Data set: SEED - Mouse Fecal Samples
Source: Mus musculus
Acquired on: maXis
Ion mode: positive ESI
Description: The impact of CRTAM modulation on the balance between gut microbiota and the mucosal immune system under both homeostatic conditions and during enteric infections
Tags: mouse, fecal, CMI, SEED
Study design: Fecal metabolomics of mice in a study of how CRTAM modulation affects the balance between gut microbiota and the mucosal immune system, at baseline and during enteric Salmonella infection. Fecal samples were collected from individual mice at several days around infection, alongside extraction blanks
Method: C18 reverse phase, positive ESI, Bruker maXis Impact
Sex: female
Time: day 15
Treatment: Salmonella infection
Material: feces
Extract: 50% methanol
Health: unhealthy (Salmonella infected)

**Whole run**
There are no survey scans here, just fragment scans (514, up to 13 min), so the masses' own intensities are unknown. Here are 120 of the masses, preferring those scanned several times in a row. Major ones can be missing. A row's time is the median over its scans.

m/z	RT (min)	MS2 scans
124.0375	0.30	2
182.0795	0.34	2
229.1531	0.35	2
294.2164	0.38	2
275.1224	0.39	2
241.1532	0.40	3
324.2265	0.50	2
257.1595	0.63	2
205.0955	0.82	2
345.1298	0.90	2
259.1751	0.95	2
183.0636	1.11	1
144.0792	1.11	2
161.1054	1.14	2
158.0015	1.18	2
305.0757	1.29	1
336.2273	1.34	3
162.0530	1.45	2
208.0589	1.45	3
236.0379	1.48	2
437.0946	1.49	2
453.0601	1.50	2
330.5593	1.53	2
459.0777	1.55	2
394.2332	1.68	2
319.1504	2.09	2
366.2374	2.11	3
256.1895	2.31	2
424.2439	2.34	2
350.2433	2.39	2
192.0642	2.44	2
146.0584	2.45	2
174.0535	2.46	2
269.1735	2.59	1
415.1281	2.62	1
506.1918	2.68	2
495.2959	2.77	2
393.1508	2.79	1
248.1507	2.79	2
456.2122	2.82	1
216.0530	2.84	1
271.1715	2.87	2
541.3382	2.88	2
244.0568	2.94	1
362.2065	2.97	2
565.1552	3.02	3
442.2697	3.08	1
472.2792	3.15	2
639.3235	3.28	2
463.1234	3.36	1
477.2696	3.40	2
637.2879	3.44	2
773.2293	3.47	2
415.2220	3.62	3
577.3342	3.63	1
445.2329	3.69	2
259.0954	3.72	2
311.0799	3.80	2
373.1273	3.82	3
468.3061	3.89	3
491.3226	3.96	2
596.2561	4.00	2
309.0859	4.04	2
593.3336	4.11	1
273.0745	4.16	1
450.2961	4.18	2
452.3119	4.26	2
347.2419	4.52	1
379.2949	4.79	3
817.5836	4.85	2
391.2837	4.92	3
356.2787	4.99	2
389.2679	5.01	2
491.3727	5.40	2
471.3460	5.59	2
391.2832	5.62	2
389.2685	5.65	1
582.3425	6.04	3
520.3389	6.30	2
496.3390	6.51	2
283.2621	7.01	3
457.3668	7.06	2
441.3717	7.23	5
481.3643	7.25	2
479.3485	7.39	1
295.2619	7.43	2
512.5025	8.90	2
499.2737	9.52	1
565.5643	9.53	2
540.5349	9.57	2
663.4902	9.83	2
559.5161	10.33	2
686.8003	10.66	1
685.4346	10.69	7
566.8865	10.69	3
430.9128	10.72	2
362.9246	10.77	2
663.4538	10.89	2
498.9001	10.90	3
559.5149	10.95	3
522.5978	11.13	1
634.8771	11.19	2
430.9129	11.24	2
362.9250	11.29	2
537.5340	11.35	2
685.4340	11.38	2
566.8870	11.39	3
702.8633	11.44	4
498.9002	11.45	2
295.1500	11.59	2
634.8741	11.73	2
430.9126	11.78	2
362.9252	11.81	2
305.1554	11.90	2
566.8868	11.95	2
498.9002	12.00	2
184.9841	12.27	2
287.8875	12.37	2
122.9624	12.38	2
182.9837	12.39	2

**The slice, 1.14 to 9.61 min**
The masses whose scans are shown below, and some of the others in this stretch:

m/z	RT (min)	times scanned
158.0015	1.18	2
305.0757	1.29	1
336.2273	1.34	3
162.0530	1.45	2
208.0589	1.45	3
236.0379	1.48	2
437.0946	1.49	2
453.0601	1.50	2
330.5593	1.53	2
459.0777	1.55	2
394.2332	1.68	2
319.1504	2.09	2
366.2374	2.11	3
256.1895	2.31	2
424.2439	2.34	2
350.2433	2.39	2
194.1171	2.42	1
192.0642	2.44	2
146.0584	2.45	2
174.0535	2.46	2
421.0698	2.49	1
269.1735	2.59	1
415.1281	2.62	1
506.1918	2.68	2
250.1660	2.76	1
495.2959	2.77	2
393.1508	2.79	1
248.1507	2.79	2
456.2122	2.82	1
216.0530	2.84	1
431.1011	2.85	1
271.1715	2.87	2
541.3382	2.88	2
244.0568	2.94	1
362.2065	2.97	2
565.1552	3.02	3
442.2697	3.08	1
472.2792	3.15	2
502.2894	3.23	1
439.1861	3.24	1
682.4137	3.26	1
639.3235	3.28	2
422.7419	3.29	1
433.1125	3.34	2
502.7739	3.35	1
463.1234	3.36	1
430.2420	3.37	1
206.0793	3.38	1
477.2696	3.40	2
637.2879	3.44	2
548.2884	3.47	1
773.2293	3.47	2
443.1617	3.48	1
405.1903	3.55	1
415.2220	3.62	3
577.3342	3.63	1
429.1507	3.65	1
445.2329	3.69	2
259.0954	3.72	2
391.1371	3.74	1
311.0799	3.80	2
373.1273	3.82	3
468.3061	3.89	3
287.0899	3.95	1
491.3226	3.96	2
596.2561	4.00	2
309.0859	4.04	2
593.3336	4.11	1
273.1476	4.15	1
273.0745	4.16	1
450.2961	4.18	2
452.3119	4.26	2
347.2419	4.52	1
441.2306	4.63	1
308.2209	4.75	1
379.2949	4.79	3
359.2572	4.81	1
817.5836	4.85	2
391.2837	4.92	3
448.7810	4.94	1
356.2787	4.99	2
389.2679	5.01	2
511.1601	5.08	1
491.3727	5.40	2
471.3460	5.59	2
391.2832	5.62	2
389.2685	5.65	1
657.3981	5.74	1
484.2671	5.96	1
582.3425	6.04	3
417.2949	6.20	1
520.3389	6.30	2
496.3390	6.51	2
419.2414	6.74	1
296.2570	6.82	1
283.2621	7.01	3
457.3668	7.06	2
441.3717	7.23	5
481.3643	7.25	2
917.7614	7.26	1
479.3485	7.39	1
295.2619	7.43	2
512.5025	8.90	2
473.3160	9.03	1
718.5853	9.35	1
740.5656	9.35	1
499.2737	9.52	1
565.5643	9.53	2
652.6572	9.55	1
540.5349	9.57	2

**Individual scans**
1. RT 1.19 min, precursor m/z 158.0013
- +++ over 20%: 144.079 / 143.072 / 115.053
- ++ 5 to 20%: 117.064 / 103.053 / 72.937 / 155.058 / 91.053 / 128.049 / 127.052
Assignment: No confident match or formula.

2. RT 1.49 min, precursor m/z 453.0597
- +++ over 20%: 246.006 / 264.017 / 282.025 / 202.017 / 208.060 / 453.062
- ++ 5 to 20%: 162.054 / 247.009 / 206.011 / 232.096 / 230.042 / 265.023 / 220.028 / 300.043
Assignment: Candidate ion formulas, none certain: C18H17N2O10S+ 0.15.

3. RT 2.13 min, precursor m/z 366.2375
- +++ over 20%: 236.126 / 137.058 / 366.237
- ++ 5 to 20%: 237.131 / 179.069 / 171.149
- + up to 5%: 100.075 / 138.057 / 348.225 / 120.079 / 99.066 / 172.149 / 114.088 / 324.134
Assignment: Ion C19H32N3O4+, likely [M+H]+ of C19H31N3O4; structure open.
Peak formulas, by exact mass:
  366.237 C19H32N3O4+ precursor
  236.126 C13H18NO3+
  179.069 C10H11O3+
  171.149 C9H19N2O+
  137.058 C8H9O2+
  100.075 C5H10NO+

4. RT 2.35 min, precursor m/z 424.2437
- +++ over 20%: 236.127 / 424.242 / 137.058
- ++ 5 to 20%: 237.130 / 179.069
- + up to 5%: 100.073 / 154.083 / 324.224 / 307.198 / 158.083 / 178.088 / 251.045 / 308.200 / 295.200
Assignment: Candidate ion formulas, none certain: C21H34N3O6+ 0.21.

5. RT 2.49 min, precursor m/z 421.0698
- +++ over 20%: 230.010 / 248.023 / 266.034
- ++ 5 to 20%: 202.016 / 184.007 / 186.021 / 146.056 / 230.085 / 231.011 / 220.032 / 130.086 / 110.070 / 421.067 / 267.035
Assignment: Candidate ion formulas, none certain: C18H17N2O8S+ 0.10.

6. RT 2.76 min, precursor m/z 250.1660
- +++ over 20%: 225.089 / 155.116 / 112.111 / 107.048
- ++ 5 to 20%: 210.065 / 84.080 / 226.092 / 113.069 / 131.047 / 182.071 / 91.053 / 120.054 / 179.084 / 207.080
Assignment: By mass alone: 112.111 C7H14N+, 84.080 C5H10N+.

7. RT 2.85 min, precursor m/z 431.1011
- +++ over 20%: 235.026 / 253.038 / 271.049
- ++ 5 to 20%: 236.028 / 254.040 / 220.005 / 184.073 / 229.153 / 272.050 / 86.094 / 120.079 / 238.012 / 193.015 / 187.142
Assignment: By mass alone: 86.094 C5H12N+. Candidate ion formulas, none certain: C19H19N4O6S+ 0.22.

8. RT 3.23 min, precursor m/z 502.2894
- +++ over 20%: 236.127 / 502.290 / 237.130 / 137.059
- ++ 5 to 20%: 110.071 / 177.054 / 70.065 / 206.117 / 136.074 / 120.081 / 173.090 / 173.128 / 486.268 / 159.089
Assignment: By mass alone: 70.065 C4H8N+.

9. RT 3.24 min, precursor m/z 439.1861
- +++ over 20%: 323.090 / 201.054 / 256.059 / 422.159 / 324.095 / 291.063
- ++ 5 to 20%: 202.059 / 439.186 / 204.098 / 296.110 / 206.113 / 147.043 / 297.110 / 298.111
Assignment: Ion C24H27N2O6+, likely [M+H]+ of C24H26N2O6; structure open.
Peak formulas, by exact mass:
  439.186 C24H27N2O6+ precursor
  422.159 C24H24NO6+ loss of NH3
  323.090 C19H15O5+
  297.110 C18H17O4+
  296.110 C14H18NO6+
  291.063 C18H11O4+
  256.059 C14H10NO4+
  204.098 C12H14NO2+
  201.054 C12H9O3+
  147.043 C9H7O2+

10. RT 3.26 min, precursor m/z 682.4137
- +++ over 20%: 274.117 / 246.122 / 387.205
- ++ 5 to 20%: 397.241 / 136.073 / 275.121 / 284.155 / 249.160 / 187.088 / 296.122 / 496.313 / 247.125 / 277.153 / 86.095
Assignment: Ion C32H56N7O9+, likely [M+H]+ of C32H55N7O9; structure open. A better scan would help confirm this.
Peak formulas, by exact mass:
  387.205 C13H31N4O9+
  246.122 C13H16N3O2+
  86.095 C5H12N+

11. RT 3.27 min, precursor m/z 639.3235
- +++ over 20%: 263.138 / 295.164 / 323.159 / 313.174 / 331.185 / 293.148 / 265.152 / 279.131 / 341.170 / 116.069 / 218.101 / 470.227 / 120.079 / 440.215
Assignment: Ion C30H47N4O11+, likely [M+H]+ of C30H46N4O11; structure open. A better scan would help confirm this.
Ranked candidates for C30H46N4O11 [M+H]+:
  CC(C)CC(NC(=O)C(NCC(=O)C(O)C(O)C(O)CO)C(C)O)C(=O)NC(Cc1ccccc1)C(=O)N1CCCC1C(=O)O (in silico) (0.15)
  something else (0.85)
Peak formulas, by exact mass:
  470.227 C18H36N3O11+
  279.131 C14H19N2O4+
  265.152 C14H21N2O3+
  263.138 C14H19N2O3+
  218.101 C9H16NO5+
  120.079 C8H10N+
  116.069 C5H10NO2+

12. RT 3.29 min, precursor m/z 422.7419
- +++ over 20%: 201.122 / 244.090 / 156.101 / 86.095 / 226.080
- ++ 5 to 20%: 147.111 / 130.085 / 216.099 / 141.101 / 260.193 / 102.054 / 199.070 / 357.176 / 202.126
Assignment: By mass alone: 102.054 C4H8NO2+, 86.095 C5H12N+.

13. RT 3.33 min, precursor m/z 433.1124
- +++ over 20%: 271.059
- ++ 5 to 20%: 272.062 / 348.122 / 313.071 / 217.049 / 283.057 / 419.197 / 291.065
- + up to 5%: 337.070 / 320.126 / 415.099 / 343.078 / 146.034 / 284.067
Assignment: Best ion formula, uncertain: C21H21O10+. Class: Flavonoids.
Peak formulas, by exact mass:
  291.065 C11H15O9+
  283.057 C16H11O5+
  271.059 C15H11O5+
  217.049 C12H9O4+

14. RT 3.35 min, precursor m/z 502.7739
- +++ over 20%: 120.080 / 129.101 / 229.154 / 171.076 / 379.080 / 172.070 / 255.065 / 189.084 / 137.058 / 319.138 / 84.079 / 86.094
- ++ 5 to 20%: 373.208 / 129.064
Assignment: By mass alone: 84.079 C5H10N+.

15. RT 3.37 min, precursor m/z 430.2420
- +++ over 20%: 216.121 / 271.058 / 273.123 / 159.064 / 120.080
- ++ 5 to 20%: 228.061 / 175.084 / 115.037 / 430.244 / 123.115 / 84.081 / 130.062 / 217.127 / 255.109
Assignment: [M+H]+ of C21H35NO8, probably COC(=O)CCC(=O)OCCN1C(C)(C)CC(OC(=O)CCC(=O)OC)CC1(C)C. A better scan would help confirm this.
Ranked candidates for C21H35NO8 [M+H]+:
  COC(=O)CCC(=O)OCCN1C(C)(C)CC(OC(=O)CCC(=O)OC)CC1(C)C (0.73)
  something else (0.27)
Peak formulas, by exact mass:
  430.244 C21H36NO8+ precursor
  216.121 C10H18NO4+
  159.064 C7H11O4+ (piece *CCOC(=O)CCC(=O)OC)
  123.115 C9H15+
  120.080 C8H10N+
  115.037 C5H7O3+ (piece *C(=O)CCC(=O)OC)
  84.081 C5H10N+ tetrahydropyridinium (piperidine type)

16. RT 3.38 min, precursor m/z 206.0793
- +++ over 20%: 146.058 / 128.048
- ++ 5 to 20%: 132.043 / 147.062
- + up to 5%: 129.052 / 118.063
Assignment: [M+H]+ of C11H11NO3; best candidate, uncertain: Methyl oxindole-3-acetate, COC(=O)CC1C(=O)Nc2ccccc21. Class: Indoles and derivatives.
Ranked candidates for C11H11NO3 [M+H]+:
  Methyl oxindole-3-acetate, COC(=O)CC1C(=O)Nc2ccccc21 (0.70)
  2-(4-oxo-2,3-dihydro-1H-quinolin-2-yl)acetic acid, O=C(O)CC1CC(=O)c2ccccc2N1 (0.04)
  something else (0.26)
Peak formulas, by exact mass:
  146.058 C9H8NO+ loss of C2H4O2
  132.043 C8H6NO+ loss of C3H6O2
  128.048 C9H6N+ loss of C2H6O3

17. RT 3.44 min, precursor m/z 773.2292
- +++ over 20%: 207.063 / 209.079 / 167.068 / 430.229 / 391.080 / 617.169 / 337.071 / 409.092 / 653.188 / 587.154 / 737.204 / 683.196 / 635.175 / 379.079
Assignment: Ion C37H41O18+, likely [M+H]+ of C37H40O18; structure open. A better scan would help confirm this.
Ranked candidates for C37H40O18 [M+H]+:
  COc1cc(CCC(=O)OC2C(c3c(O)c(C4OC(CO)C(O)C(O)C4O)c(O)c4c(=O)cc(-c5ccc(O)cc5)oc34)OCC(O)C2O)cc(OC)c1O (in silico) (0.12)
  COc1cc(CCC(=O)OC2C(c3c(O)c(C4OCC(O)C(O)C4O)c(O)c4c(=O)cc(-c5ccc(O)cc5)oc34)OC(CO)C(O)C2O)cc(OC)c1O (in silico) (0.03)
  something else (0.85)
Peak formulas, by exact mass:
  737.204 C37H37O16+ loss of 2 H2O
  683.196 C34H35O15+ loss of C3H6O3
  617.169 C26H33O17+
  587.154 C25H31O16+
  409.092 C15H21O13+
  379.079 C21H15O7+
  337.071 C12H17O11+
  209.079 C11H13O4+
  207.063 C11H11O4+
  167.068 C9H11O3+

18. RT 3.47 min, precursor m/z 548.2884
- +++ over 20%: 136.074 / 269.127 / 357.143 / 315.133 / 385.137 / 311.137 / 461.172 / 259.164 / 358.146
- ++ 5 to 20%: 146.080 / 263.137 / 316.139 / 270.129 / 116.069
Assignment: Ion C26H46NO9S+, likely [M+H]+ of C26H45NO9S; structure open. A better scan would help confirm this.
Peak formulas, by exact mass:
  316.139 C11H26NO7S+
  146.080 C6H12NO3+
  136.074 C8H10NO+
  116.069 C5H10NO2+

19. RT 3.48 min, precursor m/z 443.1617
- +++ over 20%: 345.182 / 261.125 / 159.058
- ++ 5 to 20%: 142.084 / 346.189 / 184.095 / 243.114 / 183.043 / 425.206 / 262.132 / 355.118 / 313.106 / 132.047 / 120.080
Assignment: Ion C16H32N2O8PS+, likely [M+H]+ of C16H31N2O8PS; structure open.
Peak formulas, by exact mass:
  345.182 C16H29N2O4S+ loss of H3PO4
  261.125 C11H21N2O3S+
  184.095 C9H14NO3+
  159.058 C6H11N2OS+
  142.084 C7H12NO2+
  132.047 C5H10NOS+
  120.080 C8H10N+

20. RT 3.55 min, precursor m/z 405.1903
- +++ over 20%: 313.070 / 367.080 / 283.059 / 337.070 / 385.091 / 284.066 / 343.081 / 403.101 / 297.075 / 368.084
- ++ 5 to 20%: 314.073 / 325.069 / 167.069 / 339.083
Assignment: Ion C22H29O7+, likely [M+H]+ of C22H28O7; structure open. Some main peaks are unassigned, so the spectrum may be mixed.

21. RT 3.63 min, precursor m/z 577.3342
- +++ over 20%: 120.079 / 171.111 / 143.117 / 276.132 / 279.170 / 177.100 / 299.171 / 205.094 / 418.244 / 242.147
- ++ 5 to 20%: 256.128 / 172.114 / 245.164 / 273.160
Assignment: Ion C28H45N6O7+, likely [M+H]+ of C28H44N6O7; structure open.
Peak formulas, by exact mass:
  276.132 C14H18N3O3+
  273.160 C21H21+
  256.128 C11H18N3O4+
  245.164 C15H21N2O+
  242.147 C11H20N3O3+
  205.094 C11H13N2O2+
  177.100 C10H13N2O+
  171.111 C8H15N2O2+
  143.117 C7H15N2O+
  120.079 C8H10N+

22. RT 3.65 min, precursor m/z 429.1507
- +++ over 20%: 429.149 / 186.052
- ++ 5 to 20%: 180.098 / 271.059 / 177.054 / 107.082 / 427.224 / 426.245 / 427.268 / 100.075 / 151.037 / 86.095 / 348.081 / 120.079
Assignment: By mass alone: 86.095 C5H12N+.

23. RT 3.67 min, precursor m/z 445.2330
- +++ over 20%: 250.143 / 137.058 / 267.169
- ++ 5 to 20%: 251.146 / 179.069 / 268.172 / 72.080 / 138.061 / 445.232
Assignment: [M+H]+ of C24H32N2O6; best candidate, uncertain: JBIR-94, COc1cc(CCC(=O)NCCCCNC(=O)CCc2ccc(O)c(OC)c2)ccc1O.
Ranked candidates for C24H32N2O6 [M+H]+:
  JBIR-94, COc1cc(CCC(=O)NCCCCNC(=O)CCc2ccc(O)c(OC)c2)ccc1O (0.69)
  something else (0.31)
Peak formulas, by exact mass:
  445.232 C24H33N2O6+ precursor
  250.143 C14H20NO3+
  179.069 C10H11O3+
  137.058 C8H9O2+
  72.080 C4H10N+

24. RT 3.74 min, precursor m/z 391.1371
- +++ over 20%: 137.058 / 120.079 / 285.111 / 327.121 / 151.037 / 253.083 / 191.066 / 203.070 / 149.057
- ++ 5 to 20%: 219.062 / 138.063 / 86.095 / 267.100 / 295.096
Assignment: Neutral losses: CH2O2 + H2O to 327.121. By mass alone: 86.095 C5H12N+.

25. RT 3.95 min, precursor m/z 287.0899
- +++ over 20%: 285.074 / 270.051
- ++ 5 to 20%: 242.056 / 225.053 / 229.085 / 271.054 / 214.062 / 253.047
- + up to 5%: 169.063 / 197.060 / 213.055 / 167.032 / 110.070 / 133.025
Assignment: Ion C16H15O5+, likely [M+H]+ of C16H14O5; structure open.

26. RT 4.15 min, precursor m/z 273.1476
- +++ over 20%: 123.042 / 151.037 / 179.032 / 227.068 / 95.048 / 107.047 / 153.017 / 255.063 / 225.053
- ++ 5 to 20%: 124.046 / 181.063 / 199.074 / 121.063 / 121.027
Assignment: Best ion formula, uncertain: C17H21O3+.
Peak formulas, by exact mass:
  199.074 C13H11O2+ loss of C4H10O
  151.037 C8H7O3+
  123.042 C7H7O2+
  121.063 C8H9O+
  121.027 C7H5O2+
  107.047 C7H7O+
  95.048 C6H7O+

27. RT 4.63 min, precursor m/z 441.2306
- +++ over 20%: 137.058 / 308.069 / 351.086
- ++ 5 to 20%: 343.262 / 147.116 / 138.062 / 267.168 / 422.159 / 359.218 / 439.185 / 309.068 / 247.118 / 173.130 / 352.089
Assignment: Ion formula C23H37O6S+; adduct and structure open. A better scan would help confirm this.
Ranked candidates for C23H38O7S [M+H-H2O]+:
  CC(CC(=O)O)C1CCC2C3C(O)CC4CC(OS(=O)(=O)O)CCC4(C)C3CCC12C (in silico) (0.06)
  CC(CC(=O)O)C1CCC2C3CCC4CC(OS(=O)(=O)O)CCC4(C)C3CC(O)C12C (in silico) (0.05)
  something else (0.89)
Peak formulas, by exact mass:
  343.262 C23H35O2+ loss of H2O4S
  173.130 C13H17+
  147.116 C11H15+
  137.058 C8H9O2+

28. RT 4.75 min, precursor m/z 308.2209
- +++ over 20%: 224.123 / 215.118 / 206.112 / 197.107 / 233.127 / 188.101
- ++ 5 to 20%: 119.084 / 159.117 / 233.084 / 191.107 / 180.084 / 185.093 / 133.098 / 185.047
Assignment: Best ion formula, uncertain: C18H30NO3+. Some main peaks are unassigned, so the spectrum may be mixed.

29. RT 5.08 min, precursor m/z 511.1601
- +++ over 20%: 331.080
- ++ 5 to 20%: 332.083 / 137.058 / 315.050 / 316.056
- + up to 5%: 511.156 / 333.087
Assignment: Ion C27H27O10+, likely [M+H]+ of C27H26O10; structure open.
Ranked candidates for C27H26O10 [M+H]+:
  COc1cc(CC(CO)Oc2c(OC)cc(-c3cc(=O)c4c(O)cc(O)cc4o3)cc2OC)ccc1O (0.16)
  something else (0.84)
Peak formulas, by exact mass:
  511.156 C27H27O10+ precursor
  331.080 C17H15O7+
  315.050 C16H11O7+
  137.058 C8H9O2+

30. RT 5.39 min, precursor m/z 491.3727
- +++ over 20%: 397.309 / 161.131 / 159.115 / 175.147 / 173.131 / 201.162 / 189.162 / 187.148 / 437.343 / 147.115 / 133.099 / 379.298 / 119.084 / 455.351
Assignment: Ion C30H51O5+, likely [M+H]+ of C30H50O5; structure open.
Peak formulas, by exact mass:
  455.351 C30H47O3+ loss of 2 H2O
  397.309 C27H41O2+
  379.298 C27H39O+
  201.162 C15H21+
  189.162 C14H21+
  187.148 C14H19+
  175.147 C13H19+
  173.131 C13H17+
  161.131 C12H17+
  159.115 C12H15+
  147.115 C11H15+
  133.099 C10H13+
  119.084 C9H11+

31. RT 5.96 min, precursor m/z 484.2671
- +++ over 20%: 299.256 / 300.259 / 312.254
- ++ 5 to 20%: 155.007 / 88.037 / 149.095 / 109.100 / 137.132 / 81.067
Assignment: Ion formula C21H43NO9P+; adduct and structure open.
Peak formulas, by exact mass:
  299.256 C18H35O3+
  155.007 C3H8O5P+
  149.095 C10H13O+
  137.132 C10H17+
  109.100 C8H13+
  88.037 C3H6NO2+

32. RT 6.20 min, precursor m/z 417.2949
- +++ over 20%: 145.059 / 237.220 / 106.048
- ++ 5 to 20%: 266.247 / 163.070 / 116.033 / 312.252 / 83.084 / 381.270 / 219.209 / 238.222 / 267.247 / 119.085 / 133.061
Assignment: Ion C21H41N2O6+, likely [M+H]+ of C21H40N2O6; structure open. Class: Carboxylic acids and derivatives.
Ranked candidates for C21H40N2O6 [M+H]+:
  CCCCCCCCCCCCCC(O)CC(=O)NCC(=O)NC(CO)C(=O)O (in silico) (0.13)
  CC(C)CCCCCCCCCCC(O)CC(=O)NCC(=O)NC(CO)C(=O)O (in silico) (0.07)
  something else (0.80)
Peak formulas, by exact mass:
  381.270 C21H37N2O4+ loss of 2 H2O
  312.252 C18H34NO3+
  266.247 C17H32NO+
  237.220 C16H29O+
  219.209 C16H27+
  163.070 C5H11N2O4+
  145.059 C5H9N2O3+
  119.085 C9H11+
  116.033 C4H6NO3+
  106.048 C3H8NO3+
  83.084 C6H11+

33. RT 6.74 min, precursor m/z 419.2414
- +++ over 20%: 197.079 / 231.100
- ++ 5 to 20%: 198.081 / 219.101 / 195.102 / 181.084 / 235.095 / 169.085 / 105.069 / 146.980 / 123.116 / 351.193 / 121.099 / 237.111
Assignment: Best ion formula, uncertain: C24H35O6+. A better scan would help confirm this.
Peak formulas, by exact mass:
  351.193 C23H27O3+
  237.111 C13H17O4+
  235.095 C13H15O4+
  231.100 C14H15O3+
  219.101 C13H15O3+
  197.079 C10H13O4+
  181.084 C10H13O3+
  169.085 C9H13O3+
  123.116 C9H15+
  121.099 C9H13+
  105.069 C8H9+

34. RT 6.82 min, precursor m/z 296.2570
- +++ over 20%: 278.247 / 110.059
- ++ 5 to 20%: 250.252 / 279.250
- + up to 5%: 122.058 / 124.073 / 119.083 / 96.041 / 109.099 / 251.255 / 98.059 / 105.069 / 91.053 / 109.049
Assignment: Ion C18H34NO2+, likely [M+H]+ of C18H33NO2; structure open.
Peak formulas, by exact mass:
  278.247 C18H32NO+ loss of H2O
  250.252 C17H32N+ loss of CH2O2
  122.058 C7H8NO+
  119.083 C9H11+
  110.059 C6H8NO+

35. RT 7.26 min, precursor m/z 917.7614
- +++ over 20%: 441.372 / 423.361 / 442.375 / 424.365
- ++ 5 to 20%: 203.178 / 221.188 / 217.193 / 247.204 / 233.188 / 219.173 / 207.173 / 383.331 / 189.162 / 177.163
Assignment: Ion formula C60H101O6+; adduct and structure open.
Peak formulas, by exact mass:
  441.372 C30H49O2+
  423.361 C30H47O+
  383.331 C27H43O+
  247.204 C17H27O+
  233.188 C16H25O+
  221.188 C15H25O+
  219.173 C15H23O+
  217.193 C16H25+
  207.173 C14H23O+
  203.178 C15H23+
  189.162 C14H21+
  177.163 C13H21+

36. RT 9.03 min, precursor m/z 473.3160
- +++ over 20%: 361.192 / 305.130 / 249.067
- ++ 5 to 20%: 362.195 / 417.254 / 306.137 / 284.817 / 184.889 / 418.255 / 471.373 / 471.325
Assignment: Ion C29H46O3P+, likely [M+H]+ of C29H45O3P; structure open.
Ranked candidates for C29H45O3P [M+H]+:
  CC(C)(C)c1ccc(OP(C)(=O)Oc2ccc(C(C)(C)C)cc2C(C)(C)C)c(C(C)(C)C)c1 (0.25)
  bis(2,4-ditert-butylphenyl) methyl phosphite, COP(Oc1ccc(C(C)(C)C)cc1C(C)(C)C)Oc1ccc(C(C)(C)C)cc1C(C)(C)C (0.14)
  Cc1cc(C(C)(C)C)c(OP(O)Oc2ccc(C(C)(C)C)cc2C(C)(C)C)c(C(C)(C)C)c1 (0.11)
  something else (0.50)
Peak formulas, by exact mass:
  417.254 C25H38O3P+ loss of C4H8
  361.192 C21H30O3P+
  305.130 C17H22O3P+

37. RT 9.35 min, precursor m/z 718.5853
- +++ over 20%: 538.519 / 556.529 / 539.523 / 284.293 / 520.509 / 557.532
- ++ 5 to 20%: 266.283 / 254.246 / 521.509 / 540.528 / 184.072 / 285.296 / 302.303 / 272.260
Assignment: Likely the lipid HexCer 34:0;O3 (C40H79NO9, [M+H]+).
Peak formulas, by exact mass:
  556.529 C34H70NO4+
  538.519 C34H68NO3+
  520.509 C34H66NO2+
  302.303 C18H40NO2+
  284.293 C18H38NO+
  266.283 C18H36N+
  254.246 C16H32NO+

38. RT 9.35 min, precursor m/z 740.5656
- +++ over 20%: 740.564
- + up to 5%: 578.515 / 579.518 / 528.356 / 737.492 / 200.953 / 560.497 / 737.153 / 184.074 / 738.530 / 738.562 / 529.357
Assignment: Elutes with scan 37, and the two masses fit one molecule, C40H79NO9, as [M+H]+ there and [M+Na]+ here. [M+Na]+ of HexCer 34:0;O3, C40H79NO9. This ion alone may not settle the call.
Peak formulas, by exact mass:
  560.497 C34H67NNaO3+

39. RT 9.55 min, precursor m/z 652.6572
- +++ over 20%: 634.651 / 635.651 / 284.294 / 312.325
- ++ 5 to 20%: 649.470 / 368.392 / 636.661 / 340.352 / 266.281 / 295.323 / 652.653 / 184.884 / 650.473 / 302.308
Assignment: Ion formula C42H86NO3+; adduct and structure open.

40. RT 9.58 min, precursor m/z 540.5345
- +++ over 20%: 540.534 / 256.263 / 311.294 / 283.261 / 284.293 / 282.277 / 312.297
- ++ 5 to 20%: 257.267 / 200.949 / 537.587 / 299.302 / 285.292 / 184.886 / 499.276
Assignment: Ion formula C34H70NO3+; adduct and structure open.
Peak formulas, by exact mass:
  540.534 C34H70NO3+ precursor
  311.294 C20H39O2+
  284.293 C18H38NO+
  283.261 C18H35O2+
  282.277 C18H36NO+
  256.263 C16H34NO+

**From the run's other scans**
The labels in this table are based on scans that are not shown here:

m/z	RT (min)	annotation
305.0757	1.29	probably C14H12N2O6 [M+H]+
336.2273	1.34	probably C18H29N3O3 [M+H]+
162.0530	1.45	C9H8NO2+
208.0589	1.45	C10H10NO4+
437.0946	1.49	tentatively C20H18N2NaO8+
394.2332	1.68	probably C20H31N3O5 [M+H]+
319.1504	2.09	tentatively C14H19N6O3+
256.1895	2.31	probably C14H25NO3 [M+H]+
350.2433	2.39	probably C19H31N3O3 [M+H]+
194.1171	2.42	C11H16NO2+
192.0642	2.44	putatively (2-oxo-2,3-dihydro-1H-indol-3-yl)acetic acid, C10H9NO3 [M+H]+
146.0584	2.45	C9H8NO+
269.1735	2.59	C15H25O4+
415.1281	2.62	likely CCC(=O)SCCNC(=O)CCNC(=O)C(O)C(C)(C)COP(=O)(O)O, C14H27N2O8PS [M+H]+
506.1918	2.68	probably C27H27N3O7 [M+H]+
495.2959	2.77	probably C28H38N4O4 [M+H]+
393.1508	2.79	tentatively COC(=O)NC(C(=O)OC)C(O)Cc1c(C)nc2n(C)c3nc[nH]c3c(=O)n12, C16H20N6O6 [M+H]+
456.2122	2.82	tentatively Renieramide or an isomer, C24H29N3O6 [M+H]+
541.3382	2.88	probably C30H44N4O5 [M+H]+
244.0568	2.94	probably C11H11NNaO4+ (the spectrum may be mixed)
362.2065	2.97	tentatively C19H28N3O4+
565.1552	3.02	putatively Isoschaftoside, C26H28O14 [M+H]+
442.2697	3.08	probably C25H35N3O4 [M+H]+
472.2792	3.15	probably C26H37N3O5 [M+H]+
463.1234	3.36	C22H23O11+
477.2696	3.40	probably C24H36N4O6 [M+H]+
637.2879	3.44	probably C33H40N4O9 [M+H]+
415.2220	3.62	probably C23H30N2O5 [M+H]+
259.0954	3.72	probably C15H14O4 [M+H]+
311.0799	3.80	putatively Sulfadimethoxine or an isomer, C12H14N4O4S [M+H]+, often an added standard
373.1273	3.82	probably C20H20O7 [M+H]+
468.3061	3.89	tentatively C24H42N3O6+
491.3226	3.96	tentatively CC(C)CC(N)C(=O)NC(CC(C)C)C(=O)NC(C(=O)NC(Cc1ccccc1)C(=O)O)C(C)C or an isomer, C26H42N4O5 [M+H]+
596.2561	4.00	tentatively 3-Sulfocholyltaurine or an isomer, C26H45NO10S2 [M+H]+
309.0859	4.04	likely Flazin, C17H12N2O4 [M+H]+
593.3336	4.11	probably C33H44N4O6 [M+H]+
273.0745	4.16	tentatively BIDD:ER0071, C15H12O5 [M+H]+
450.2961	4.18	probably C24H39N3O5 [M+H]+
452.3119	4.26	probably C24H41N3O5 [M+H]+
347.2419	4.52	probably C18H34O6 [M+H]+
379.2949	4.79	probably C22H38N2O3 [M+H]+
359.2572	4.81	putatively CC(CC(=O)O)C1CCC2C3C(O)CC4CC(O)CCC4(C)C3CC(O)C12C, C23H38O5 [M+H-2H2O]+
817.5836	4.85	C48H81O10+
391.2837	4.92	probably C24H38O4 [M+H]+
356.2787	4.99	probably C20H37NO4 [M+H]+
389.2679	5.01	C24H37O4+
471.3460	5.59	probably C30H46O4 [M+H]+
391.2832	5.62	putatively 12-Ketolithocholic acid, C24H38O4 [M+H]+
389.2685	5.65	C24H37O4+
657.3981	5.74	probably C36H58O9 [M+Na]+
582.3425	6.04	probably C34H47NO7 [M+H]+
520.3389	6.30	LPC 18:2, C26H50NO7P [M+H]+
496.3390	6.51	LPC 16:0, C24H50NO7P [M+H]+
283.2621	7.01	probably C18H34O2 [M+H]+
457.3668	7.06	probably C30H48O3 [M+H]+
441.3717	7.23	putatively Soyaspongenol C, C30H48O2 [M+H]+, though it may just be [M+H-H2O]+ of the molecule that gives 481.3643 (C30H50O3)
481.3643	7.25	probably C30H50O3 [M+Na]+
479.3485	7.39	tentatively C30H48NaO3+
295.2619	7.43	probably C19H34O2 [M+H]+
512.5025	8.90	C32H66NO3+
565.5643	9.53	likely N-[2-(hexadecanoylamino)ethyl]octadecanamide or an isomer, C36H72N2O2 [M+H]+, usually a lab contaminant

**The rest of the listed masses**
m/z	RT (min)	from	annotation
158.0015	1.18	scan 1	unknown
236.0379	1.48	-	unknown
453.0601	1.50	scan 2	unknown
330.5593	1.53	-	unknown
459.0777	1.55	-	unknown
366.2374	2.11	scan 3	probably C19H31N3O4 [M+H]+
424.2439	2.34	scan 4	unknown
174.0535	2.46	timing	probably [M+H-H2O]+ of the molecule that gives 192.0642 (putatively (2-oxo-2,3-dihydro-1H-indol-3-yl)acetic acid)
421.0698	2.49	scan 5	unknown
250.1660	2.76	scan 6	unknown
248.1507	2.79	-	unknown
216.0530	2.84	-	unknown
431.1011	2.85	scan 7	unknown
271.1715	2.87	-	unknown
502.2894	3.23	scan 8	unknown
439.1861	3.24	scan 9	probably C24H26N2O6 [M+H]+
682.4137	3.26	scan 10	probably C32H55N7O9 [M+H]+
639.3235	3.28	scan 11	probably C30H46N4O11 [M+H]+
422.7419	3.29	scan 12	unknown
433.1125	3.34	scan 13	tentatively C21H21O10+
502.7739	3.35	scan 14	unknown
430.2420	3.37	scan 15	likely COC(=O)CCC(=O)OCCN1C(C)(C)CC(OC(=O)CCC(=O)OC)CC1(C)C, C21H35NO8 [M+H]+, usually a lab contaminant
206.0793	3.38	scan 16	tentatively Methyl oxindole-3-acetate, C11H11NO3 [M+H]+
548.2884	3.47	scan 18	probably C26H45NO9S [M+H]+
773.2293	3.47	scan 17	probably C37H40O18 [M+H]+
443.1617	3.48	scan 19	probably C16H31N2O8PS [M+H]+
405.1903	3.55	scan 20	probably C22H28O7 [M+H]+ (the spectrum may be mixed)
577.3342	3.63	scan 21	probably C28H44N6O7 [M+H]+
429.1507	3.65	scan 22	unknown
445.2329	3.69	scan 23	tentatively JBIR-94, C24H32N2O6 [M+H]+
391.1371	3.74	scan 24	unknown
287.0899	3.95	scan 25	probably C16H14O5 [M+H]+
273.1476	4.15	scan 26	tentatively C17H21O3+
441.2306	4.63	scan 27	probably C23H37O6S+
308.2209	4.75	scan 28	tentatively C18H30NO3+ (the spectrum may be mixed)
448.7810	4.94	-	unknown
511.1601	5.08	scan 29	probably C27H26O10 [M+H]+
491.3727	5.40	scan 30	probably C30H50O5 [M+H]+
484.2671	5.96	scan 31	C21H43NO9P+
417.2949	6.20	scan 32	probably C21H40N2O6 [M+H]+
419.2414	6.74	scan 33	tentatively C24H35O6+
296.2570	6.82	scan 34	probably C18H33NO2 [M+H]+
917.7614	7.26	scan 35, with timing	probably [2M+H]+ of the molecule that gives 481.3643 (C30H50O3)
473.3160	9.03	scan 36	probably C29H45O3P [M+H]+
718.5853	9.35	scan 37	likely HexCer 34:0;O3, C40H79NO9 [M+H]+
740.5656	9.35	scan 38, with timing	probably [M+Na]+ of the molecule that gives 718.5853 (likely HexCer 34:0;O3)
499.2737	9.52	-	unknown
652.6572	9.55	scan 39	probably C42H86NO3+
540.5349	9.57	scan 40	C34H70NO3+

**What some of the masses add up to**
- At 2.44 min, 2 masses probably come from one molecule, putatively (2-oxo-2,3-dihydro-1H-indol-3-yl)acetic acid (C10H9NO3): 192.0642 [M+H]+ and 174.0535 [M+H-H2O]+.
- At 7.25 min, 2 masses probably come from one molecule, C30H50O3: 481.3643 [M+Na]+ and 917.7614 [2M+H]+.
- At 9.35 min, 2 masses probably come from one molecule, likely HexCer 34:0;O3 (C40H79NO9): 718.5853 [M+H]+ and 740.5656 [M+Na]+.